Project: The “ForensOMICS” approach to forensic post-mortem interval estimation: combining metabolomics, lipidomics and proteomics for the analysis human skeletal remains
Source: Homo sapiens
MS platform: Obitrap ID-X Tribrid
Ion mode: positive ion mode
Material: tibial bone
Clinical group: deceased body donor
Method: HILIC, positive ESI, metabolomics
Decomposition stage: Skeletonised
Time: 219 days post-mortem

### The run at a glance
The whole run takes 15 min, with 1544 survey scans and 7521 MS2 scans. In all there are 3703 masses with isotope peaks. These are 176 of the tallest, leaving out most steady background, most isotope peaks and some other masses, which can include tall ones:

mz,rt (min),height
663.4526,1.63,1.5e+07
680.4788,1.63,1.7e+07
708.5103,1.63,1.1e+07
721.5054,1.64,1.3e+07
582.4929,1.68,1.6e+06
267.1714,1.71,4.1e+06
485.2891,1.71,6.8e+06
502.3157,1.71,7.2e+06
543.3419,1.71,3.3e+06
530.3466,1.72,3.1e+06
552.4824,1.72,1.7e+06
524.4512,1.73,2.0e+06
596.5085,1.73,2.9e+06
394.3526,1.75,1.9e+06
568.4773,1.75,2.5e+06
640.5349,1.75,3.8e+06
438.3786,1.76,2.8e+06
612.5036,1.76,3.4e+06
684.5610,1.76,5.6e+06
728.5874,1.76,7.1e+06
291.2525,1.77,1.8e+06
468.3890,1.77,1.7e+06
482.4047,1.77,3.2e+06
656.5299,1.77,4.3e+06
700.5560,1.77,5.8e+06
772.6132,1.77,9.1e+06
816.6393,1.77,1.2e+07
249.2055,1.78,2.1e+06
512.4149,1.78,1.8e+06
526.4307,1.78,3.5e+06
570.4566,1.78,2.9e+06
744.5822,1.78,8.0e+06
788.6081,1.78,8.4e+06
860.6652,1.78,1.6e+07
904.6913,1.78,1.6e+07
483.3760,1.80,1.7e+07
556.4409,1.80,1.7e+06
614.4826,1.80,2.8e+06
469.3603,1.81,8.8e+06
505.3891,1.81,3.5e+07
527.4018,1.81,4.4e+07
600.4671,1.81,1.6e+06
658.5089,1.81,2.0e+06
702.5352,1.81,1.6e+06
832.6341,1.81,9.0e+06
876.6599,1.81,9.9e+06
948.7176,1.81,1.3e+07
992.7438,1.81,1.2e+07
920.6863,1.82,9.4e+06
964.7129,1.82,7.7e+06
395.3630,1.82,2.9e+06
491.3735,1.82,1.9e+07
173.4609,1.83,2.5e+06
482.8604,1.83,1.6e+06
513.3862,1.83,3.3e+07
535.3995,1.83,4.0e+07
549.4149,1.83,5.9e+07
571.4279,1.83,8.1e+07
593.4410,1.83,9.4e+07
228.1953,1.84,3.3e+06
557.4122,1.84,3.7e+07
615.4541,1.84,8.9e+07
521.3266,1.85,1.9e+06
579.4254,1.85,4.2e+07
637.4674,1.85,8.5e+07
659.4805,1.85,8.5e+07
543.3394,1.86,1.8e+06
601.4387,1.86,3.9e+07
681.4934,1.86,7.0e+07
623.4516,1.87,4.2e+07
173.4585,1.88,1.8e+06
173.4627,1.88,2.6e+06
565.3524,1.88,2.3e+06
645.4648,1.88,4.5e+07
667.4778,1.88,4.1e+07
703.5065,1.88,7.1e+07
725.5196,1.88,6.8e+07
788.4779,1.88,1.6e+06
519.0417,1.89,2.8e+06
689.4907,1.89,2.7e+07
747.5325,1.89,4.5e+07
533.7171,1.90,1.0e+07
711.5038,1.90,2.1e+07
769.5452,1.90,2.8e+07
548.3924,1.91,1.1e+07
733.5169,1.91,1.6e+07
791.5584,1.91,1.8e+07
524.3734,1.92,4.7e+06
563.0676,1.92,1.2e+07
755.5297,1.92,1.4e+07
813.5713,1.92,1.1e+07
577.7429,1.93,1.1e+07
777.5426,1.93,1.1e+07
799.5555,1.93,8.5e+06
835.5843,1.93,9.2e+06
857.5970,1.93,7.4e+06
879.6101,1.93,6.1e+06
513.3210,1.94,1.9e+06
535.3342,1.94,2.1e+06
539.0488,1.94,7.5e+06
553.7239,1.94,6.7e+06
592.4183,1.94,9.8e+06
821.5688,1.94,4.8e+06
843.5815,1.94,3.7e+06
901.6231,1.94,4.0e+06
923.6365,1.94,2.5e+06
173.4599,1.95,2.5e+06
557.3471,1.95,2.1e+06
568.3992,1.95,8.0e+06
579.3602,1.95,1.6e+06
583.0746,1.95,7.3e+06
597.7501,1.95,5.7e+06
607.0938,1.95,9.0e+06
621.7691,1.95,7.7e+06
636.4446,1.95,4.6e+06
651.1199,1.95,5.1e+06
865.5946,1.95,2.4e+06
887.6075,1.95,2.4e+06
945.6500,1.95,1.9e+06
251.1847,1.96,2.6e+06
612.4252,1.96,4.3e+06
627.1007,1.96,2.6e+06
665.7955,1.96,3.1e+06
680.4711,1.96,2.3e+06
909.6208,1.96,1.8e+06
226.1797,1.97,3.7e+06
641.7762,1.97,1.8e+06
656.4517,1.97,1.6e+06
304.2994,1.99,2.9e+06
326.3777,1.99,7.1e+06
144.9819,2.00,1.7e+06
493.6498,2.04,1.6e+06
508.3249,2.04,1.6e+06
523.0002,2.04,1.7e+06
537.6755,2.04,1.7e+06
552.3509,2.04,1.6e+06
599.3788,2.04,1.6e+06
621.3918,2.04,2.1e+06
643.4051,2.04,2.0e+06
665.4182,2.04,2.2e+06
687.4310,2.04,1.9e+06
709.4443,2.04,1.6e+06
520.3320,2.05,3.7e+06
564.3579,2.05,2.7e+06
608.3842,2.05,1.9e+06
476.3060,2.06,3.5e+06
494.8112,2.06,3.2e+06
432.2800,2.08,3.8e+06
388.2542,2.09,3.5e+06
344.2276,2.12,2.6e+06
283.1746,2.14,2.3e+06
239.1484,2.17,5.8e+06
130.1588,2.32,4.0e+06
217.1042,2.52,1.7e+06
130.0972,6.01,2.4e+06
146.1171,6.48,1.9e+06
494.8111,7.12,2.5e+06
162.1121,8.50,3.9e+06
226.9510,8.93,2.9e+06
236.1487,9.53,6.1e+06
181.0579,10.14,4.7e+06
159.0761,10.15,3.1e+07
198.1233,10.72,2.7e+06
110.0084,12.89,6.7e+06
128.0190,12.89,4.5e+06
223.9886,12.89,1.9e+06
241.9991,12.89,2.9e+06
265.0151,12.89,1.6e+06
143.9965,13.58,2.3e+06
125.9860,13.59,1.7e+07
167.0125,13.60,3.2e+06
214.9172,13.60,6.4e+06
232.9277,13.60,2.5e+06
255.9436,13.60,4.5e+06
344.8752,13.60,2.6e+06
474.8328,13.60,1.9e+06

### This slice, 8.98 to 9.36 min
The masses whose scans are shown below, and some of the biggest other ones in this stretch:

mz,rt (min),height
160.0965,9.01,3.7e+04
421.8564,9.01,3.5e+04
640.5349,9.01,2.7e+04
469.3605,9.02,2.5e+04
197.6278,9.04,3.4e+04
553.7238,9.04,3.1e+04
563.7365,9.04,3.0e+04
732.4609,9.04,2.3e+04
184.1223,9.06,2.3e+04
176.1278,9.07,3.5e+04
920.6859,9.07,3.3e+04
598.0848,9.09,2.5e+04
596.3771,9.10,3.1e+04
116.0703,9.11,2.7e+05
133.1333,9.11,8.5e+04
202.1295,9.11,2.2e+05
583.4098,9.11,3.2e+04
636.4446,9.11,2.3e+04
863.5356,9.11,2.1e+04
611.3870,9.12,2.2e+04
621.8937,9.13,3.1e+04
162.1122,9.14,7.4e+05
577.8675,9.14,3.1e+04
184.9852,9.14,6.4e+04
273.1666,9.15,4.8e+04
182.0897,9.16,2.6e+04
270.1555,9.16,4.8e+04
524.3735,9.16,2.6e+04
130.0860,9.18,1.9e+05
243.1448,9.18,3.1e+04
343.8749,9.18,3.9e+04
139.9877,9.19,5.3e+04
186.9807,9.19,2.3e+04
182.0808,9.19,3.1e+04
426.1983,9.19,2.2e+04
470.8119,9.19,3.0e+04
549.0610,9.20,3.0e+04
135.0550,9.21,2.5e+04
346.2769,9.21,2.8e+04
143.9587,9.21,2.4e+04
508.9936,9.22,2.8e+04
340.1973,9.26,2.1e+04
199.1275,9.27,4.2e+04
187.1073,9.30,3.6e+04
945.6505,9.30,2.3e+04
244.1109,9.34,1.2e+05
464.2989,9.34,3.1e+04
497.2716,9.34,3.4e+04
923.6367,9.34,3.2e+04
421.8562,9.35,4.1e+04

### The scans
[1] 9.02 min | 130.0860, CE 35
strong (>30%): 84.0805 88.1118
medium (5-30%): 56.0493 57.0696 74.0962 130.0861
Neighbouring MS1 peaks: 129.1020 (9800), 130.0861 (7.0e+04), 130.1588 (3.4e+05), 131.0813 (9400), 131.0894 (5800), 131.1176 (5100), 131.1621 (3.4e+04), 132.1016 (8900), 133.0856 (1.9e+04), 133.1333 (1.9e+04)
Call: Likely formula C6H11NO2 ([M+H]+, ion C6H12NO2+). Estimated probability 0.97.
Peak assignments: m/z 56.0493 C3H6N+ | m/z 57.0696 C4H9+ | m/z 74.0962 C4H12N+ | m/z 84.0805 C5H10N+ | m/z 130.0861 precursor

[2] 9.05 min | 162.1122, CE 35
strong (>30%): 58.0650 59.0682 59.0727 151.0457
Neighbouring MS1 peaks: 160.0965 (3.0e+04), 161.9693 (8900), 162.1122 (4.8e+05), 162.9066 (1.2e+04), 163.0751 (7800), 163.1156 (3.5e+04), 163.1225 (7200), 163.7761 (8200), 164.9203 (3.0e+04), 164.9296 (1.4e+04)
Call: The ion is C7H16NO3+. Estimated probability 0.98.
Peak assignments: m/z 58.0650 C3H8N+

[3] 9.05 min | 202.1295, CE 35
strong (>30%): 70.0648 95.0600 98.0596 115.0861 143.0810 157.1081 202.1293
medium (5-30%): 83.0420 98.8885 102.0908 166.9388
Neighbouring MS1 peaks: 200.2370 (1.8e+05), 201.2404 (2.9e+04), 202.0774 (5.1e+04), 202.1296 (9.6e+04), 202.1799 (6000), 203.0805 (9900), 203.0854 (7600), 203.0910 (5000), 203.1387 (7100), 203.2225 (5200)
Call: Likely formula C7H15N5O2 ([M+H]+, ion C7H16N5O2+). Estimated probability 0.95. Class: Carboxylic acids and derivatives.
Peak assignments: m/z 70.0648 C4H8N+ | m/z 95.0600 C5H7N2+ | m/z 98.0596 C5H8NO+ | m/z 102.0908 C5H12NO+ | m/z 115.0861 C5H11N2O+ | m/z 143.0810 C6H11N2O2+ | m/z 157.1081 C6H13N4O+ | m/z 202.1293 precursor
Candidates for C7H15N5O2 [M+H]+, with the chance of each: NC(N)=NCCCC(N)C(=O)NC=O (in silico), p=0.08 | 5-(diaminomethylideneamino)-2-formamidopentanamide, NC(=O)C(CCCN=C(N)N)NC=O (in silico), p=0.07 | 2-(diaminomethylideneamino)-5-formamidopentanamide, NC(=O)C(CCCNC=O)N=C(N)N, p=0.03 | something else, p=0.82

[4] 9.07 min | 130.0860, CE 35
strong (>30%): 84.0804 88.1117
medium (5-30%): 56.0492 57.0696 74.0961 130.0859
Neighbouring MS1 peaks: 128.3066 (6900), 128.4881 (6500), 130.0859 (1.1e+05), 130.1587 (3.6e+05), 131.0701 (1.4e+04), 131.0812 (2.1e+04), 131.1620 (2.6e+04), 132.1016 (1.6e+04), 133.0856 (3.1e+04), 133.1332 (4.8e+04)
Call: Likely formula C6H11NO2 ([M+H]+, ion C6H12NO2+). Estimated probability 0.97. Class: Carboxylic acids and derivatives.
Peak assignments: m/z 56.0492 C3H6N+ | m/z 57.0696 C4H9+ | m/z 74.0961 C4H12N+ | m/z 84.0804 C5H10N+ | m/z 130.0859 precursor

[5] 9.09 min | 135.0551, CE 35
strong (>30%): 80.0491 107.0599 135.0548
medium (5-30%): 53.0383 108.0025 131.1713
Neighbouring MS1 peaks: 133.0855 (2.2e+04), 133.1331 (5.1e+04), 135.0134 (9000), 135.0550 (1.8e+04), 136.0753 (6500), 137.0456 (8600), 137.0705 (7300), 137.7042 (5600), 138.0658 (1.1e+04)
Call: Likely formula C7H6N2O ([M+H]+, ion C7H7N2O+). Estimated probability 0.70.
Peak assignments: m/z 53.0383 C4H5+ | m/z 80.0491 C5H6N+ | m/z 107.0599 C6H7N2+ | m/z 135.0548 precursor
Candidates, with the chance of each: 1,2-dihydropyrrolo[2,3-c]pyridin-3-one, O=C1CNc2cnccc21 as [M+H]+, p=0.10 | 3,5-diaminobenzoic acid, Nc1cc(N)cc(C(=O)O)c1 as [M+H-H2O]+, p=0.04 | 3-(1-methylimidazol-4-yl)prop-2-ynal, Cn1cnc(C#CC=O)c1 as [M+H]+, p=0.04 | something else, p=0.82

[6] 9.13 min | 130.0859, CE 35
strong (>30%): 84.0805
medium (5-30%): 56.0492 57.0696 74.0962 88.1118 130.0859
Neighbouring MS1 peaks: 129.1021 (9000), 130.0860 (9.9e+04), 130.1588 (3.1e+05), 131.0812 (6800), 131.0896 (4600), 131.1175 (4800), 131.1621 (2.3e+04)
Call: Likely formula C6H11NO2 ([M+H]+, ion C6H12NO2+). Estimated probability 0.97.
Peak assignments: m/z 56.0492 C3H6N+ | m/z 57.0696 C4H9+ | m/z 74.0962 C4H12N+ | m/z 84.0805 C5H10N+ | m/z 130.0859 precursor

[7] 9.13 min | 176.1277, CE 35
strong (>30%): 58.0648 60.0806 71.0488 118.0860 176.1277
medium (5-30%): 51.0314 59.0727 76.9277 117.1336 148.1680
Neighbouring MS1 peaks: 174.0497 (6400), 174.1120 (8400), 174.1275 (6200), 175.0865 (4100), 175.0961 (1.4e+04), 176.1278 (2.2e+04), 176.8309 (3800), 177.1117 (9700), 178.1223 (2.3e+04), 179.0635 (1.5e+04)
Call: The ion is C8H18NO3+. Estimated probability 1.00.
Peak assignments: m/z 58.0648 C3H8N+ | m/z 60.0806 C3H10N+ | m/z 71.0488 C4H7O+ | m/z 118.0860 C5H12NO2+ | m/z 176.1277 precursor

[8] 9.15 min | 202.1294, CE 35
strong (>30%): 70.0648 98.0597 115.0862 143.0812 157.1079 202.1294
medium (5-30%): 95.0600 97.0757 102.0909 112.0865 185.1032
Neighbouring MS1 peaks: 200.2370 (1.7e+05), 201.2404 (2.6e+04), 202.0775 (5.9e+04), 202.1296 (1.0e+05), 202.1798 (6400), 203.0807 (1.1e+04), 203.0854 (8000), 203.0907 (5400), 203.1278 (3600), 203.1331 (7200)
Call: Likely formula C7H15N5O2 ([M+H]+, ion C7H16N5O2+). Estimated probability 0.98.
Peak assignments: m/z 70.0648 C4H8N+ | m/z 95.0600 C5H7N2+ | m/z 97.0757 C5H9N2+ | m/z 98.0597 C5H8NO+ | m/z 102.0909 C5H12NO+ | m/z 112.0865 C5H10N3+ | m/z 115.0862 C5H11N2O+ | m/z 143.0812 C6H11N2O2+ | m/z 157.1079 C6H13N4O+ | m/z 185.1032 C7H13N4O2+ | m/z 202.1294 precursor
Candidates for C7H15N5O2 [M+H]+, with the chance of each: NC(N)=NCCCC(N)C(=O)NC=O (in silico), p=0.08 | 5-(diaminomethylideneamino)-2-formamidopentanamide, NC(=O)C(CCCN=C(N)N)NC=O (in silico), p=0.07 | 2-(diaminomethylideneamino)-5-formamidopentanamide, NC(=O)C(CCCNC=O)N=C(N)N, p=0.03 | something else, p=0.82

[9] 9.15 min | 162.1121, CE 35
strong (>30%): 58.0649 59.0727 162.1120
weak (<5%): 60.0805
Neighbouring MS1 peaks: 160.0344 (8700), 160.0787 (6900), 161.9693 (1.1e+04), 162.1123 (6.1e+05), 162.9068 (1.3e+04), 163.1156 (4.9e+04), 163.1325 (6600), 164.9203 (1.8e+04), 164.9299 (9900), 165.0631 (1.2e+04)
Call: The ion is C7H16NO3+. Estimated probability 1.00.
Peak assignments: m/z 58.0649 C3H8N+ | m/z 60.0805 C3H10N+ | m/z 162.1120 precursor

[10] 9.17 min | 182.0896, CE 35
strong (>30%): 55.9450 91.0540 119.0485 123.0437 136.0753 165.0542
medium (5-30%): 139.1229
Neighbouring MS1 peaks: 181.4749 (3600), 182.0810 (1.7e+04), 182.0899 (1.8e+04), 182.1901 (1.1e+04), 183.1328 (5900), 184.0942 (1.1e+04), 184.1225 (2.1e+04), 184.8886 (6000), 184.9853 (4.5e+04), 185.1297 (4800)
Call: The ion is C6H13N3NaO2+. Another ion of the same compound would help confirm this. Some main peaks are unassigned, so the spectrum may be mixed. The spectrum may be mixed.

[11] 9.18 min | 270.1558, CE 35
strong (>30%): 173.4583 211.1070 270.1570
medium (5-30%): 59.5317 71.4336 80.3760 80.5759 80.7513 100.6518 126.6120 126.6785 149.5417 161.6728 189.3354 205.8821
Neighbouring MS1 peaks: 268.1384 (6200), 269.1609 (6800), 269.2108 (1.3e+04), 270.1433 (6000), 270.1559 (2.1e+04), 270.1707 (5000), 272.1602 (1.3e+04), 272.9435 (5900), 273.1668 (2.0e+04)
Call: The ion is C11H20N5O3+. A better scan would help confirm this. Some main peaks are unassigned, so the spectrum may be mixed.

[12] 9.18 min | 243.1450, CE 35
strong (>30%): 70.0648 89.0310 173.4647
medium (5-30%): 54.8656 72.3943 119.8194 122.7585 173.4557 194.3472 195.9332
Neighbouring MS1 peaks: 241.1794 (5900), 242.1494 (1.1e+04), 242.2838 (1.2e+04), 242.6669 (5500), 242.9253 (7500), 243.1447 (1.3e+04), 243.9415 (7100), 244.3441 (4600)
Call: The ion is C10H19N4O3+. A better scan would help confirm this. Some main peaks are unassigned, so the spectrum may be mixed.

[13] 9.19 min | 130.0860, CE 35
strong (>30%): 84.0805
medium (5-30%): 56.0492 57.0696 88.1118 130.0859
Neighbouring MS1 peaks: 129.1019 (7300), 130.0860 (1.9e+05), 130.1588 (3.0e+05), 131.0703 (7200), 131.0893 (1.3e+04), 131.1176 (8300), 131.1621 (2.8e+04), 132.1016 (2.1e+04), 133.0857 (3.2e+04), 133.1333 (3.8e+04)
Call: Likely Pipecolic acid, O=C(O)C1CCCCN1 (C6H11NO2, [M+H]+). Estimated probability 0.78. The spectrum may be mixed.
Peak assignments: m/z 56.0492 C3H6N+ | m/z 57.0696 C4H9+ | m/z 84.0805 C5H10N+ tetrahydropyridinium (piperidine type) | m/z 130.0859 precursor
Candidates for C6H11NO2 [M+H]+, with the chance of each: Pipecolic acid, O=C(O)C1CCCCN1, p=0.78 | something else, p=0.22

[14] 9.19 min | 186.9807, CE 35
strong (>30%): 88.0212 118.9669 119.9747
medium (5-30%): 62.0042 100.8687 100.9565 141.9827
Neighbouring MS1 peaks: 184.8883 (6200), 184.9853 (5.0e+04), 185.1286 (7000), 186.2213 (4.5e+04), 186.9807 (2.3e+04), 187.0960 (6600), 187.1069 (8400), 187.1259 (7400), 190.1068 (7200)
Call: Reads as inorganic or metal-containing ion. Estimated probability 0.80.

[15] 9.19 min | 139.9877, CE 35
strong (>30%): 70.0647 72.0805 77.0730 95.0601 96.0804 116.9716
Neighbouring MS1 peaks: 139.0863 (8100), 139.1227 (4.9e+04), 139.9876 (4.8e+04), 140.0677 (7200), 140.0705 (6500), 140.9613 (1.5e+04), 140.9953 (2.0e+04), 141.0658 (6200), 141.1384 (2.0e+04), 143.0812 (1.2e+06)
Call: Reads as inorganic or metal-containing ion. A better scan would help confirm this. Estimated probability 0.78.

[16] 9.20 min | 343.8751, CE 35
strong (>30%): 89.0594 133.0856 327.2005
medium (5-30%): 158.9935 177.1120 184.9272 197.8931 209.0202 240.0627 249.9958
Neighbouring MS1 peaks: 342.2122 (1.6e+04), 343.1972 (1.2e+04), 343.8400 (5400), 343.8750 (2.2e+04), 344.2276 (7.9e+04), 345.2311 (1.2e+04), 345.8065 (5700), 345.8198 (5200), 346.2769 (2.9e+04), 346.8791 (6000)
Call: Unassigned. The spectrum may be mixed.

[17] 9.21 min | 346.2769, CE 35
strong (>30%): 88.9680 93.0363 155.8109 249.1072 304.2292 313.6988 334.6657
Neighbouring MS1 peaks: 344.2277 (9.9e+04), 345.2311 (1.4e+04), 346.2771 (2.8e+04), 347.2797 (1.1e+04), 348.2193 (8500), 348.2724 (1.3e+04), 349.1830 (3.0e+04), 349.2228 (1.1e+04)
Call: Tentative composition C19H40NO2S+. Estimated probability 0.66.
Peak assignments: m/z 88.9680 C2HO2S+ | m/z 93.0363 C3H9OS+ | m/z 304.2292 C16H34NO2S+
Candidates for C19H41NO3S [M+H-H2O]+, with the chance of each: Zwittergent 3-14, CCCCCCCCCCCCCC[N+](C)(C)CCCS(=O)(=O)[O-], p=0.20 | something else, p=0.80

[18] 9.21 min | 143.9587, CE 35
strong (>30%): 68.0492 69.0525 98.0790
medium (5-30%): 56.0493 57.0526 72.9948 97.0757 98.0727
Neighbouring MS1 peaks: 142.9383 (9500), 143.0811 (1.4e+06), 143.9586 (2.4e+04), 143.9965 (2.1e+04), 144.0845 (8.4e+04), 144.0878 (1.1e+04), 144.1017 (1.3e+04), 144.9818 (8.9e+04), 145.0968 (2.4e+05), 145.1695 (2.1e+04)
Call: No confident match or formula. The spectrum may be mixed.

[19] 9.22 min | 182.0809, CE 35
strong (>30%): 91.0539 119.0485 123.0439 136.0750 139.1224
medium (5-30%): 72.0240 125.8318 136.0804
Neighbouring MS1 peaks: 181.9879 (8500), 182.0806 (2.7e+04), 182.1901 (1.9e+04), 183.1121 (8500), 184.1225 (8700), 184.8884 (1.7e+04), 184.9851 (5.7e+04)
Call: [M+H]+ of C9H11NO3; a weak lead is Tyrosine, NC(Cc1ccc(O)cc1)C(=O)O or something close to it. Estimated probability 0.65. The spectrum may be mixed.
Peak assignments: m/z 91.0539 C7H7+ | m/z 119.0485 C8H7O+ | m/z 123.0439 C7H7O2+ | m/z 136.0750 C8H10NO+
Candidates for C9H11NO3 [M+H]+, with the chance of each: Tyrosine, NC(Cc1ccc(O)cc1)C(=O)O, p=0.06 | o-Tyrosine, NC(Cc1ccccc1O)C(=O)O, p=0.04 | something else, p=0.90

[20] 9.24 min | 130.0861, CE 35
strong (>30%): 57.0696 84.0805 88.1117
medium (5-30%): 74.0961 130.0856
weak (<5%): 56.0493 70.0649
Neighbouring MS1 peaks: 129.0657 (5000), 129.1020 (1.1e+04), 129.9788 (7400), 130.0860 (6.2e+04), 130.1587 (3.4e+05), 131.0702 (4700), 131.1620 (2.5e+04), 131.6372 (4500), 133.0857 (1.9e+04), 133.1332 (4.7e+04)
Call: Likely formula C6H11NO2 ([M+H]+, ion C6H12NO2+). Estimated probability 0.94.
Peak assignments: m/z 56.0493 C3H6N+ | m/z 57.0696 C4H9+ | m/z 70.0649 C4H8N+ | m/z 74.0961 C4H12N+ | m/z 84.0805 C5H10N+ | m/z 130.0856 precursor
Candidates for C6H11NO2 [M+H]+, with the chance of each: 2-iminohexanoic acid, CCCCC(=N)C(=O)O, p=0.04 | 2-imino-3-methylpentanoic acid, CCC(C)C(=N)C(=O)O, p=0.04 | Pipecolic acid, O=C(O)C1CCCCN1, p=0.03 | something else, p=0.89

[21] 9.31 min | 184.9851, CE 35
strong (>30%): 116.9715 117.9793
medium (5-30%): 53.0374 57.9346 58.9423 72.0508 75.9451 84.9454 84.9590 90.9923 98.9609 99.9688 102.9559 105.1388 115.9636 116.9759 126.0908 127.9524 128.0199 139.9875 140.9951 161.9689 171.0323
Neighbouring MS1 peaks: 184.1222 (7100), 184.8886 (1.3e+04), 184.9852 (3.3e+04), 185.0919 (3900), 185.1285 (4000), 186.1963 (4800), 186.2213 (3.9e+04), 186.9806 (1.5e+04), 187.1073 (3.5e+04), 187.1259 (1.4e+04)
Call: Reads as inorganic or metal-containing ion. Estimated probability 0.80.

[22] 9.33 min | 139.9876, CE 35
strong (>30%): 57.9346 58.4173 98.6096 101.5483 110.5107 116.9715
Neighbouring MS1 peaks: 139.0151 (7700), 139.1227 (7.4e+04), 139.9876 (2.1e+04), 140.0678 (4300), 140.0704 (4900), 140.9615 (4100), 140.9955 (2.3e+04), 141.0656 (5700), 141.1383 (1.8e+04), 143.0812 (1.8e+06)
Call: Reads as inorganic or metal-containing ion. A better scan would help confirm this. Estimated probability 0.78.

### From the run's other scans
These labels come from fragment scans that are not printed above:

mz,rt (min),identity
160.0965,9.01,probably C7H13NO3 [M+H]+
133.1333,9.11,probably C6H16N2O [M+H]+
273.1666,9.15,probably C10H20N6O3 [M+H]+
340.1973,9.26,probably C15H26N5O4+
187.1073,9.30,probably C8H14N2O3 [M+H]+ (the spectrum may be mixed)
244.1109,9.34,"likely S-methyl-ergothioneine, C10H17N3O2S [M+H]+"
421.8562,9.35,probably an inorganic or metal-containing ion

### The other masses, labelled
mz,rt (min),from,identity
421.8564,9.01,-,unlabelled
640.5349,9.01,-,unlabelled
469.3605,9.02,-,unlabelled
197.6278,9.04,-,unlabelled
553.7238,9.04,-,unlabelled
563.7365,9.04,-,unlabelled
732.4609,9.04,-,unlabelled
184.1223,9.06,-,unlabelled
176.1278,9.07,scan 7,C8H18NO3+
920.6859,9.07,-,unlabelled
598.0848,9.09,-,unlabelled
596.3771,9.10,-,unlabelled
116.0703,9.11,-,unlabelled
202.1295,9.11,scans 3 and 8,probably C7H15N5O2 [M+H]+
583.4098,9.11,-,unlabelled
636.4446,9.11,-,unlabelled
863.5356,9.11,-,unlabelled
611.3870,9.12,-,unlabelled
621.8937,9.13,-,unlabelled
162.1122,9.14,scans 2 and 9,C7H16NO3+
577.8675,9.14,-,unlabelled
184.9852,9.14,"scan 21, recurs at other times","probably an inorganic or metal-containing ion (perhaps background, or a peak's tail)"
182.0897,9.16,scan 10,probably C6H13N3NaO2+ (the spectrum may be mixed)
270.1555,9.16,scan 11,probably C11H20N5O3+ (the spectrum may be mixed)
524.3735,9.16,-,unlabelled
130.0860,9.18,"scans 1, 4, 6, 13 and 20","likely Pipecolic acid, C6H11NO2 [M+H]+ (the spectrum may be mixed)"
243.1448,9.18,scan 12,probably C10H19N4O3+ (the spectrum may be mixed)
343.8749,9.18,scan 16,unlabelled
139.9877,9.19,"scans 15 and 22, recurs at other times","probably an inorganic or metal-containing ion (perhaps background, or a peak's tail)"
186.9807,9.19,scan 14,probably an inorganic or metal-containing ion
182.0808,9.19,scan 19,"tentatively Tyrosine or an isomer, C9H11NO3 [M+H]+ (the spectrum may be mixed)"
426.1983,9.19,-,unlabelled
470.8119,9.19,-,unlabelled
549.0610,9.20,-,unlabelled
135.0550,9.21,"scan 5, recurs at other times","probably C7H6N2O [M+H]+ (perhaps background, or a peak's tail)"
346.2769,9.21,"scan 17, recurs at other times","tentatively C19H40NO2S+ (perhaps background, or a peak's tail)"
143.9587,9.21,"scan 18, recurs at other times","unlabelled (perhaps background, or a peak's tail)"
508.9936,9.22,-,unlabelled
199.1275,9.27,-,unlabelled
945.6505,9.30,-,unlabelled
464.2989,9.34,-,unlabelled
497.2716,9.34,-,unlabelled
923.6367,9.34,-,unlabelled